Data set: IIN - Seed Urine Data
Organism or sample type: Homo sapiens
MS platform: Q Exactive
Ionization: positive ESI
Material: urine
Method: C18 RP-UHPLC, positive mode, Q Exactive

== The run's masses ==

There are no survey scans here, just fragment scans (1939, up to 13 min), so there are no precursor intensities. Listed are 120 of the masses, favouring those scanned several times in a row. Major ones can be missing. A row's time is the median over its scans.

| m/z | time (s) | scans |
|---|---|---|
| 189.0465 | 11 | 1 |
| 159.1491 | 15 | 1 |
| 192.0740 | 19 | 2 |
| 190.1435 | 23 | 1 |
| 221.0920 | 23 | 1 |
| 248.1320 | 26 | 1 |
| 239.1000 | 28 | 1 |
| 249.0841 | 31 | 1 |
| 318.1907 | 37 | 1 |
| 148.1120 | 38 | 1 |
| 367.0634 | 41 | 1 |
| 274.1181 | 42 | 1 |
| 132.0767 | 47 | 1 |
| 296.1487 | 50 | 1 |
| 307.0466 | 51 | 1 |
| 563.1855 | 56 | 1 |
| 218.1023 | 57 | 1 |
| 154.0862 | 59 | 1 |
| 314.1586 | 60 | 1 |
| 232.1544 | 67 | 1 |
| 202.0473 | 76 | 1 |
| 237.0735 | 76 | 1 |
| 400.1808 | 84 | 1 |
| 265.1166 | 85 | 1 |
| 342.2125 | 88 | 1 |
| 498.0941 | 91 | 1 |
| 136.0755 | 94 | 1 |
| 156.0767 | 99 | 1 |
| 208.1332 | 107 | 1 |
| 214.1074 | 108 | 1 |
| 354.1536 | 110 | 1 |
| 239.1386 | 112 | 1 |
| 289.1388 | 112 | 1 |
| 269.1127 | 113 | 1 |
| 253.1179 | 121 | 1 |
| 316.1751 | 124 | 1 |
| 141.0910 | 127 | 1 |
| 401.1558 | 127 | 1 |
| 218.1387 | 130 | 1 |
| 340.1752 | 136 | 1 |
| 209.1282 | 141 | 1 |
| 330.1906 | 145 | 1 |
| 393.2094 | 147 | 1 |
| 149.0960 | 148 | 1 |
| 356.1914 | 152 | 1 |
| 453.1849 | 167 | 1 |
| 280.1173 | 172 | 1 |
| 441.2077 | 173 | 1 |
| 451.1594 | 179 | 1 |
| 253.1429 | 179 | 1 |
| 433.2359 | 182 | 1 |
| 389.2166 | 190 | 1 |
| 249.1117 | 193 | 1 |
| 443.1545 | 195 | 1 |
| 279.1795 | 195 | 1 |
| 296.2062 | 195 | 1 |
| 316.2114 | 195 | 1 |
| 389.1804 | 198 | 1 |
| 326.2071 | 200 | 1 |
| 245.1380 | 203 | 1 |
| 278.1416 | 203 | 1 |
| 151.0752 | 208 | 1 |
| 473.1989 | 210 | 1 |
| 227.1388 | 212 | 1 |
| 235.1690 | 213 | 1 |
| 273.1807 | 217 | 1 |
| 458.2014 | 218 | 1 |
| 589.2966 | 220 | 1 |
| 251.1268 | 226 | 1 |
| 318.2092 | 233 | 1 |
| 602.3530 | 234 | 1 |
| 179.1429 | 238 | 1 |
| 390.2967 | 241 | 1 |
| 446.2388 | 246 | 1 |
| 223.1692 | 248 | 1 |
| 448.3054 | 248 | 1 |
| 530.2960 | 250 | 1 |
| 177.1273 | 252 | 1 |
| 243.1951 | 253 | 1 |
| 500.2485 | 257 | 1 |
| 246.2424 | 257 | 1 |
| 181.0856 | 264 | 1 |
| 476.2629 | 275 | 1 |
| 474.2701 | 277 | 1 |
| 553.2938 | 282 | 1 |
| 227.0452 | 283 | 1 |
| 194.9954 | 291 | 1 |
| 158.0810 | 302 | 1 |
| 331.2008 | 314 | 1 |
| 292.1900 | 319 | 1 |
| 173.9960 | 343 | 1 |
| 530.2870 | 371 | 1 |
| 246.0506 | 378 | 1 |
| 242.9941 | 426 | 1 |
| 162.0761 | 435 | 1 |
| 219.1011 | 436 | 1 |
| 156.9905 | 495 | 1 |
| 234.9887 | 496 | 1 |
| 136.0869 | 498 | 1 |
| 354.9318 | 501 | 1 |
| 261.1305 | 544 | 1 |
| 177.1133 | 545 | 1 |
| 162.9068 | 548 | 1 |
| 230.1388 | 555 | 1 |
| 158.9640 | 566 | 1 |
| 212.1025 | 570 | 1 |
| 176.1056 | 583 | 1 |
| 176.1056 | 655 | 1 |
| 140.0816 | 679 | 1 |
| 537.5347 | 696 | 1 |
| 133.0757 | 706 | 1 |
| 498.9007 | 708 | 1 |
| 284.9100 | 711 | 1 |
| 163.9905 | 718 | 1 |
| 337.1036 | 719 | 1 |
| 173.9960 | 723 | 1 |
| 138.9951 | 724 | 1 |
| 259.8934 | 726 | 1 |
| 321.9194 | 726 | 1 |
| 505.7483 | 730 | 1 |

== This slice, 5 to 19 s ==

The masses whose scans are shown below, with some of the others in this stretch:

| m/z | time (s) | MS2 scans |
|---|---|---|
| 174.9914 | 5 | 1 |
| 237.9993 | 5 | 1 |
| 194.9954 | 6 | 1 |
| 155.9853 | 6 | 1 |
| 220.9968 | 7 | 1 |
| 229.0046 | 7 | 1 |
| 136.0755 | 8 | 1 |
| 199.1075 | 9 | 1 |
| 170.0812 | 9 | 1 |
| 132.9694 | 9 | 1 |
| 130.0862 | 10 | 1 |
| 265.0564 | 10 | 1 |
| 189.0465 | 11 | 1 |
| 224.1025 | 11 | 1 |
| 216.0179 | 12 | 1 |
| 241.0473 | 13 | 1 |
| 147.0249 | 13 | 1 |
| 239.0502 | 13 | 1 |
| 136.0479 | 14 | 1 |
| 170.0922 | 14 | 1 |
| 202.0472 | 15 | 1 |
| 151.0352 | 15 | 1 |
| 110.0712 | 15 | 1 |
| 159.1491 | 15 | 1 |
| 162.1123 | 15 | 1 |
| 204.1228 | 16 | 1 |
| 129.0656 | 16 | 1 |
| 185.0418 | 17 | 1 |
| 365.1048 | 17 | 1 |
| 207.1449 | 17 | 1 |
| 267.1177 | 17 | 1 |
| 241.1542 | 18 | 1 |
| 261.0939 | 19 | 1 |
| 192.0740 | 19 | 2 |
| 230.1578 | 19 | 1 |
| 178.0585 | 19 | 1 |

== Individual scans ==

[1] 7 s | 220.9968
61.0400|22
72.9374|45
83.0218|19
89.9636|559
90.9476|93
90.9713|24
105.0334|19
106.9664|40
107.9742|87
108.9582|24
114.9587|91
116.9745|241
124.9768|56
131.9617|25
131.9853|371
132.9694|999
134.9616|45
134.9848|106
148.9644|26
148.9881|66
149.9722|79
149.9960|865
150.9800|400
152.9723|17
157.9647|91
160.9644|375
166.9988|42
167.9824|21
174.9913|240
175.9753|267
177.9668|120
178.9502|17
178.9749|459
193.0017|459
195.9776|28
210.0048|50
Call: Reads as inorganic or metal-containing ion.

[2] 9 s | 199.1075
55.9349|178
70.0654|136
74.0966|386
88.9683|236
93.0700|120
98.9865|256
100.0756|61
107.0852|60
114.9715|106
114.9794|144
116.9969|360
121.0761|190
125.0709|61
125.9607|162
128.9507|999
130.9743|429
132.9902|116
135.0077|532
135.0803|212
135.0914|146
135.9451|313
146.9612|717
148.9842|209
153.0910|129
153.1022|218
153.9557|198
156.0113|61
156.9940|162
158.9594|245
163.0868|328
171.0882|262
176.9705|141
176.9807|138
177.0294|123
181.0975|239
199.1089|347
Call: Composition C9H15N2O3+; not identified further. A better scan would help confirm this. Some main peaks are unassigned, so the spectrum may be mixed.

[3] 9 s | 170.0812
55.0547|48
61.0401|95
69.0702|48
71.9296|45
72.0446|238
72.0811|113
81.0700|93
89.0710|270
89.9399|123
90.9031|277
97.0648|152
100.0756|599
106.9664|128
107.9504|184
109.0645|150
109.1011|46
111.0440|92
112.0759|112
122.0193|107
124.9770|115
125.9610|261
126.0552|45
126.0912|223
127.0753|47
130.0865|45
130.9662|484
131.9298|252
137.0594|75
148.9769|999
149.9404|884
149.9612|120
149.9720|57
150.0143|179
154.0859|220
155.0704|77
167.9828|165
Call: Best ion formula, uncertain: C8H12NO3+. A better scan would help confirm this. Some main peaks are unassigned, so the spectrum may be mixed.

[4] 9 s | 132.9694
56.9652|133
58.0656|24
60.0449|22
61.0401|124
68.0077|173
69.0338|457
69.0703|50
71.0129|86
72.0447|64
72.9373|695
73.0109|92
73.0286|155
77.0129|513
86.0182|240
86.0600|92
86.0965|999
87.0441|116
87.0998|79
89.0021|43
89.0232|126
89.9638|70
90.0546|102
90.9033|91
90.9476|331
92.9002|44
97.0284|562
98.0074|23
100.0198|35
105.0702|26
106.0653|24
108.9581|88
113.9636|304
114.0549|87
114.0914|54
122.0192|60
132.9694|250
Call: No formula scored well. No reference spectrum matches.

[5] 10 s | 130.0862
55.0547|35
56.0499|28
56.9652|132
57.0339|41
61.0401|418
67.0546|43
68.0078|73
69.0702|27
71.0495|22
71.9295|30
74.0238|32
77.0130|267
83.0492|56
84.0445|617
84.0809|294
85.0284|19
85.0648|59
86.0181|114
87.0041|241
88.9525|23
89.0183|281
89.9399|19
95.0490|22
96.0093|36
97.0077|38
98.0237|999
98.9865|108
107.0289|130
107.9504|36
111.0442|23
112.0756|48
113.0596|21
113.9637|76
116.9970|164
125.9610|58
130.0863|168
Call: Likely formula C6H11NO2 ([M+H]+, ion C6H12NO2+). Some main peaks are unassigned, so the spectrum may be mixed.

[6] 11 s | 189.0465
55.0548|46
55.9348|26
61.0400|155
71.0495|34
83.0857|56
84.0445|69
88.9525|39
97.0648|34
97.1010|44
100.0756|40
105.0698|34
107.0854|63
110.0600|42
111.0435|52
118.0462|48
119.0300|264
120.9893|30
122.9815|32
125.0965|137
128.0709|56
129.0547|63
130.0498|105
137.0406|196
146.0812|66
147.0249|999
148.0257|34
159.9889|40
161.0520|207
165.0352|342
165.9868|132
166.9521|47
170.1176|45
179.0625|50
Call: Precursor loses CO to 161.0520. Small ions: 130.0498 C5H8NO3+, 129.0547 C6H9O3+, 128.0709 C6H10NO2+. No formula scored well. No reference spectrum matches.

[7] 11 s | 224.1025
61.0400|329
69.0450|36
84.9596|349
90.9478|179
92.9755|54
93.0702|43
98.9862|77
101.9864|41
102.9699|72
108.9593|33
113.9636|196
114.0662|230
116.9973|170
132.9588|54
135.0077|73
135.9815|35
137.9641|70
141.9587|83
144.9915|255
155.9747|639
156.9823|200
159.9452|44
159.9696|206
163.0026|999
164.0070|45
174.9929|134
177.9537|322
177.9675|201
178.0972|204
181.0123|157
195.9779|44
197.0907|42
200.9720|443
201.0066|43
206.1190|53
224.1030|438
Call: Best ion formula, uncertain: C10H14N3O3+. The call may need more than this one scan. Some main peaks are unassigned, so the spectrum may be mixed.

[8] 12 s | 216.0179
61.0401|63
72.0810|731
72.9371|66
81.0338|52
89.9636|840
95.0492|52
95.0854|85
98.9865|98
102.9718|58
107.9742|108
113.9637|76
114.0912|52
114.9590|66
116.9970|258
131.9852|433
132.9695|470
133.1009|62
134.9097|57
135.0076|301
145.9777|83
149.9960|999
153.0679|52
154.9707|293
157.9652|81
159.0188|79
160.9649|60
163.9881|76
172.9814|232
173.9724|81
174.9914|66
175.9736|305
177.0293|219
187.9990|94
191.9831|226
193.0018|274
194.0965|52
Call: Small ions: 81.0338 C5H5O+. No formula scored well. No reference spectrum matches.

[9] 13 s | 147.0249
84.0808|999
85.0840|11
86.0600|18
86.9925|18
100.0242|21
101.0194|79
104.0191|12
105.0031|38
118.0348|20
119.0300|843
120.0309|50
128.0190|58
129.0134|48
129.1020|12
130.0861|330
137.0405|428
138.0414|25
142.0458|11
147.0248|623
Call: Reads as magnesium adduct ion (MgC2H7N2O4+).

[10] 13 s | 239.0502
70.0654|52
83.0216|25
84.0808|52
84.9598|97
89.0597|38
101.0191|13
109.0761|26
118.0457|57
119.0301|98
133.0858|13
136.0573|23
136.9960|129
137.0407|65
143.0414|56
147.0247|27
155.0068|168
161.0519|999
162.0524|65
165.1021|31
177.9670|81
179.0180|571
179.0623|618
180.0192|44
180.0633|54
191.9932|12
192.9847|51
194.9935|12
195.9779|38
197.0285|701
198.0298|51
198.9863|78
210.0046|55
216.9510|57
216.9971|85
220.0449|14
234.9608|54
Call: Small ions: 70.0654 C4H8N+. No formula scored well. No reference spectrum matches.

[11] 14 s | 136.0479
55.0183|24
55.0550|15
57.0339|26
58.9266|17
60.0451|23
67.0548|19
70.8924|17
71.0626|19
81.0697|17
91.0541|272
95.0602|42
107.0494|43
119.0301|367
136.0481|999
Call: Best ion formula, uncertain: C4H7N3NaO+. May be an in-source fragment.

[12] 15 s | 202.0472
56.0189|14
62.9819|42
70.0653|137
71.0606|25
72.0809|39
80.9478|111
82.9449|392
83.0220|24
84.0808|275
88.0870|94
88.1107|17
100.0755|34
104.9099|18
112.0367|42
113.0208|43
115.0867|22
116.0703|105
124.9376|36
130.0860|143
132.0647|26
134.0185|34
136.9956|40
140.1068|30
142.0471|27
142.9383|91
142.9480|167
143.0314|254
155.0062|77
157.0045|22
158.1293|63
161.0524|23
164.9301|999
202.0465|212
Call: Composition C9H9NNaO3+; not identified further. This ion alone may not settle the call. Some main peaks are unassigned, so the spectrum may be mixed.

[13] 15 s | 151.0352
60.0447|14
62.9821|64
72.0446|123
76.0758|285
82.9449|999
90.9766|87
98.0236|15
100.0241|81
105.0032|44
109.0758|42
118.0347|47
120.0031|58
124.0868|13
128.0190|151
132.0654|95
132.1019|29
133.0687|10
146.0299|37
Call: Reads as magnesium adduct ion (MgC5H7N2O2+). A better scan would help confirm this.

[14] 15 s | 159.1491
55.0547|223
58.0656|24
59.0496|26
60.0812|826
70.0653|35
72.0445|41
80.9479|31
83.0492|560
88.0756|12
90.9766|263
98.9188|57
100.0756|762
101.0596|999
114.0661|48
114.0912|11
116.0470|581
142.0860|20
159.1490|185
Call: Composition C8H19N2O+; not identified further.
Chance of each structure for C8H19N2O [M]+:
  12% CC(CC(N)=O)C[N+](C)(C)C (in silico)
  8% (5-amino-5-oxopentyl)-trimethylazanium, C[N+](C)(C)CCCCC(N)=O
  6% (5-amino-5-oxopentan-2-yl)-trimethylazanium, CC(CCC(N)=O)[N+](C)(C)C
  74% other
Fragment ions:
  159.1490: C8H19N2O+ precursor
  100.0756: C5H10NO+ (loss of C3H9N)
  83.0492: C5H7O+
  72.0445: C3H6NO+ (loss of C5H13N)
  60.0812: C3H10N+ (loss of C5H9NO)
  55.0547: C4H7+ (loss of C4H12N2O)

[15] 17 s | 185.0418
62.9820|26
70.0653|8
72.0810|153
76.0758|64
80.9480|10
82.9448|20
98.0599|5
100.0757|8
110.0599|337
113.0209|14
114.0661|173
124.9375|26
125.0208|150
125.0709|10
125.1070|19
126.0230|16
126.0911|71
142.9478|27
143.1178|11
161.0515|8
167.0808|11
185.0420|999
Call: Best ion formula, uncertain: C6H10NaO5+. A better scan would help confirm this.

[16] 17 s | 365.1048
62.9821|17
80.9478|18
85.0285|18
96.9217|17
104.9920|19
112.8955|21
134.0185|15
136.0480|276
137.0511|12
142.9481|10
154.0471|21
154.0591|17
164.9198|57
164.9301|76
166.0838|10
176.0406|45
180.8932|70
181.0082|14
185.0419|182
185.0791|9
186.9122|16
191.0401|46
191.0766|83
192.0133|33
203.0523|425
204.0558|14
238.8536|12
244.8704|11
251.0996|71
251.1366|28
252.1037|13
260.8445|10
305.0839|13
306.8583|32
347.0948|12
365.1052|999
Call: Likely formula C12H22O11 ([M+Na]+, ion C12H22NaO11+).

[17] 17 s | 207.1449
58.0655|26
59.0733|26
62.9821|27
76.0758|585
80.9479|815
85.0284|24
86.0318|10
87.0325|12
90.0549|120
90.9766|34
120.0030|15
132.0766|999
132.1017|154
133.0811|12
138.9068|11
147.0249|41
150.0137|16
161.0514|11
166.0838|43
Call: Best ion formula, uncertain: C7H19N4O3+. This ion alone may not settle the call.
Fragment ions:
  132.1017: C6H14NO2+ (loss of CH5N3O)
  132.0766: C4H10N3O2+ (loss of C3H9NO)
  90.0549: C3H8NO2+ (loss of C4H11N3O)
  76.0758: C3H10NO+ (loss of C4H9N3O2)

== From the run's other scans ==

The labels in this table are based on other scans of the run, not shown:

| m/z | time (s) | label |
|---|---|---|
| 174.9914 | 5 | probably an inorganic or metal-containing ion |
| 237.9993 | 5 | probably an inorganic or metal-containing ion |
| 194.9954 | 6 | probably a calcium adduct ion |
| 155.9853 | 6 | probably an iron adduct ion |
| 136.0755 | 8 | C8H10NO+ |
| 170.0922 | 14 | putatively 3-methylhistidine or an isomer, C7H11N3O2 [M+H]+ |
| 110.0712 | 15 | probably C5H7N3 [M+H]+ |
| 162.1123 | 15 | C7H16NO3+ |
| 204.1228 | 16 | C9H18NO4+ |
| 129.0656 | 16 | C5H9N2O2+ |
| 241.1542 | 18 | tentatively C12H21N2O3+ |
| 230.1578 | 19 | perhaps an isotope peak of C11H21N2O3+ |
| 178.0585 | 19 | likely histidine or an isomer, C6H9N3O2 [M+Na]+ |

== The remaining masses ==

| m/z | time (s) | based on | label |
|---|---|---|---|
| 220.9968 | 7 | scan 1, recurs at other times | probably an inorganic or metal-containing ion (perhaps background, or a peak's tail) |
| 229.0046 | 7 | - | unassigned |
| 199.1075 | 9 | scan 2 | probably C9H15N2O3+ (the spectrum may be mixed) |
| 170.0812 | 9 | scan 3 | tentatively C8H12NO3+ (the spectrum may be mixed) |
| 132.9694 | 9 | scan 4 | unassigned |
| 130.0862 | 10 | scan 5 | probably C6H11NO2 [M+H]+ (the spectrum may be mixed) |
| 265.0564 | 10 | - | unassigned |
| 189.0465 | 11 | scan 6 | unassigned |
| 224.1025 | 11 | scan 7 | tentatively C10H14N3O3+ (the spectrum may be mixed) |
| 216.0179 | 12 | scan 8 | unassigned |
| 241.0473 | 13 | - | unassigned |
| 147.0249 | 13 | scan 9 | probably a magnesium adduct ion |
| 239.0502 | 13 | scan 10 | unassigned |
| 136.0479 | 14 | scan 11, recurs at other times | tentatively C4H7N3NaO+ (perhaps background, or a peak's tail) |
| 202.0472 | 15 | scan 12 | probably C9H9NNaO3+ (the spectrum may be mixed) |
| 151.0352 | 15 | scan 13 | probably a magnesium adduct ion |
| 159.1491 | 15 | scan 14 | C8H19N2O+ |
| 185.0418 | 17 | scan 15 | tentatively C6H10NaO5+ |
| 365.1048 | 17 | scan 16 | probably C12H22O11 [M+Na]+ |
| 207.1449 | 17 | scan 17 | tentatively C7H19N4O3+ |
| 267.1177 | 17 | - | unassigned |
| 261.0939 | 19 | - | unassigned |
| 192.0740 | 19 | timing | probably [M+Na]+ of the molecule that gives 170.0922 (putatively 3-methylhistidine or an isomer) |

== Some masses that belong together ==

- At 14 s, 2 masses probably come from one molecule, putatively 3-methylhistidine or an isomer (C7H11N3O2): 170.0922 [M+H]+ and 192.0740 [M+Na]+.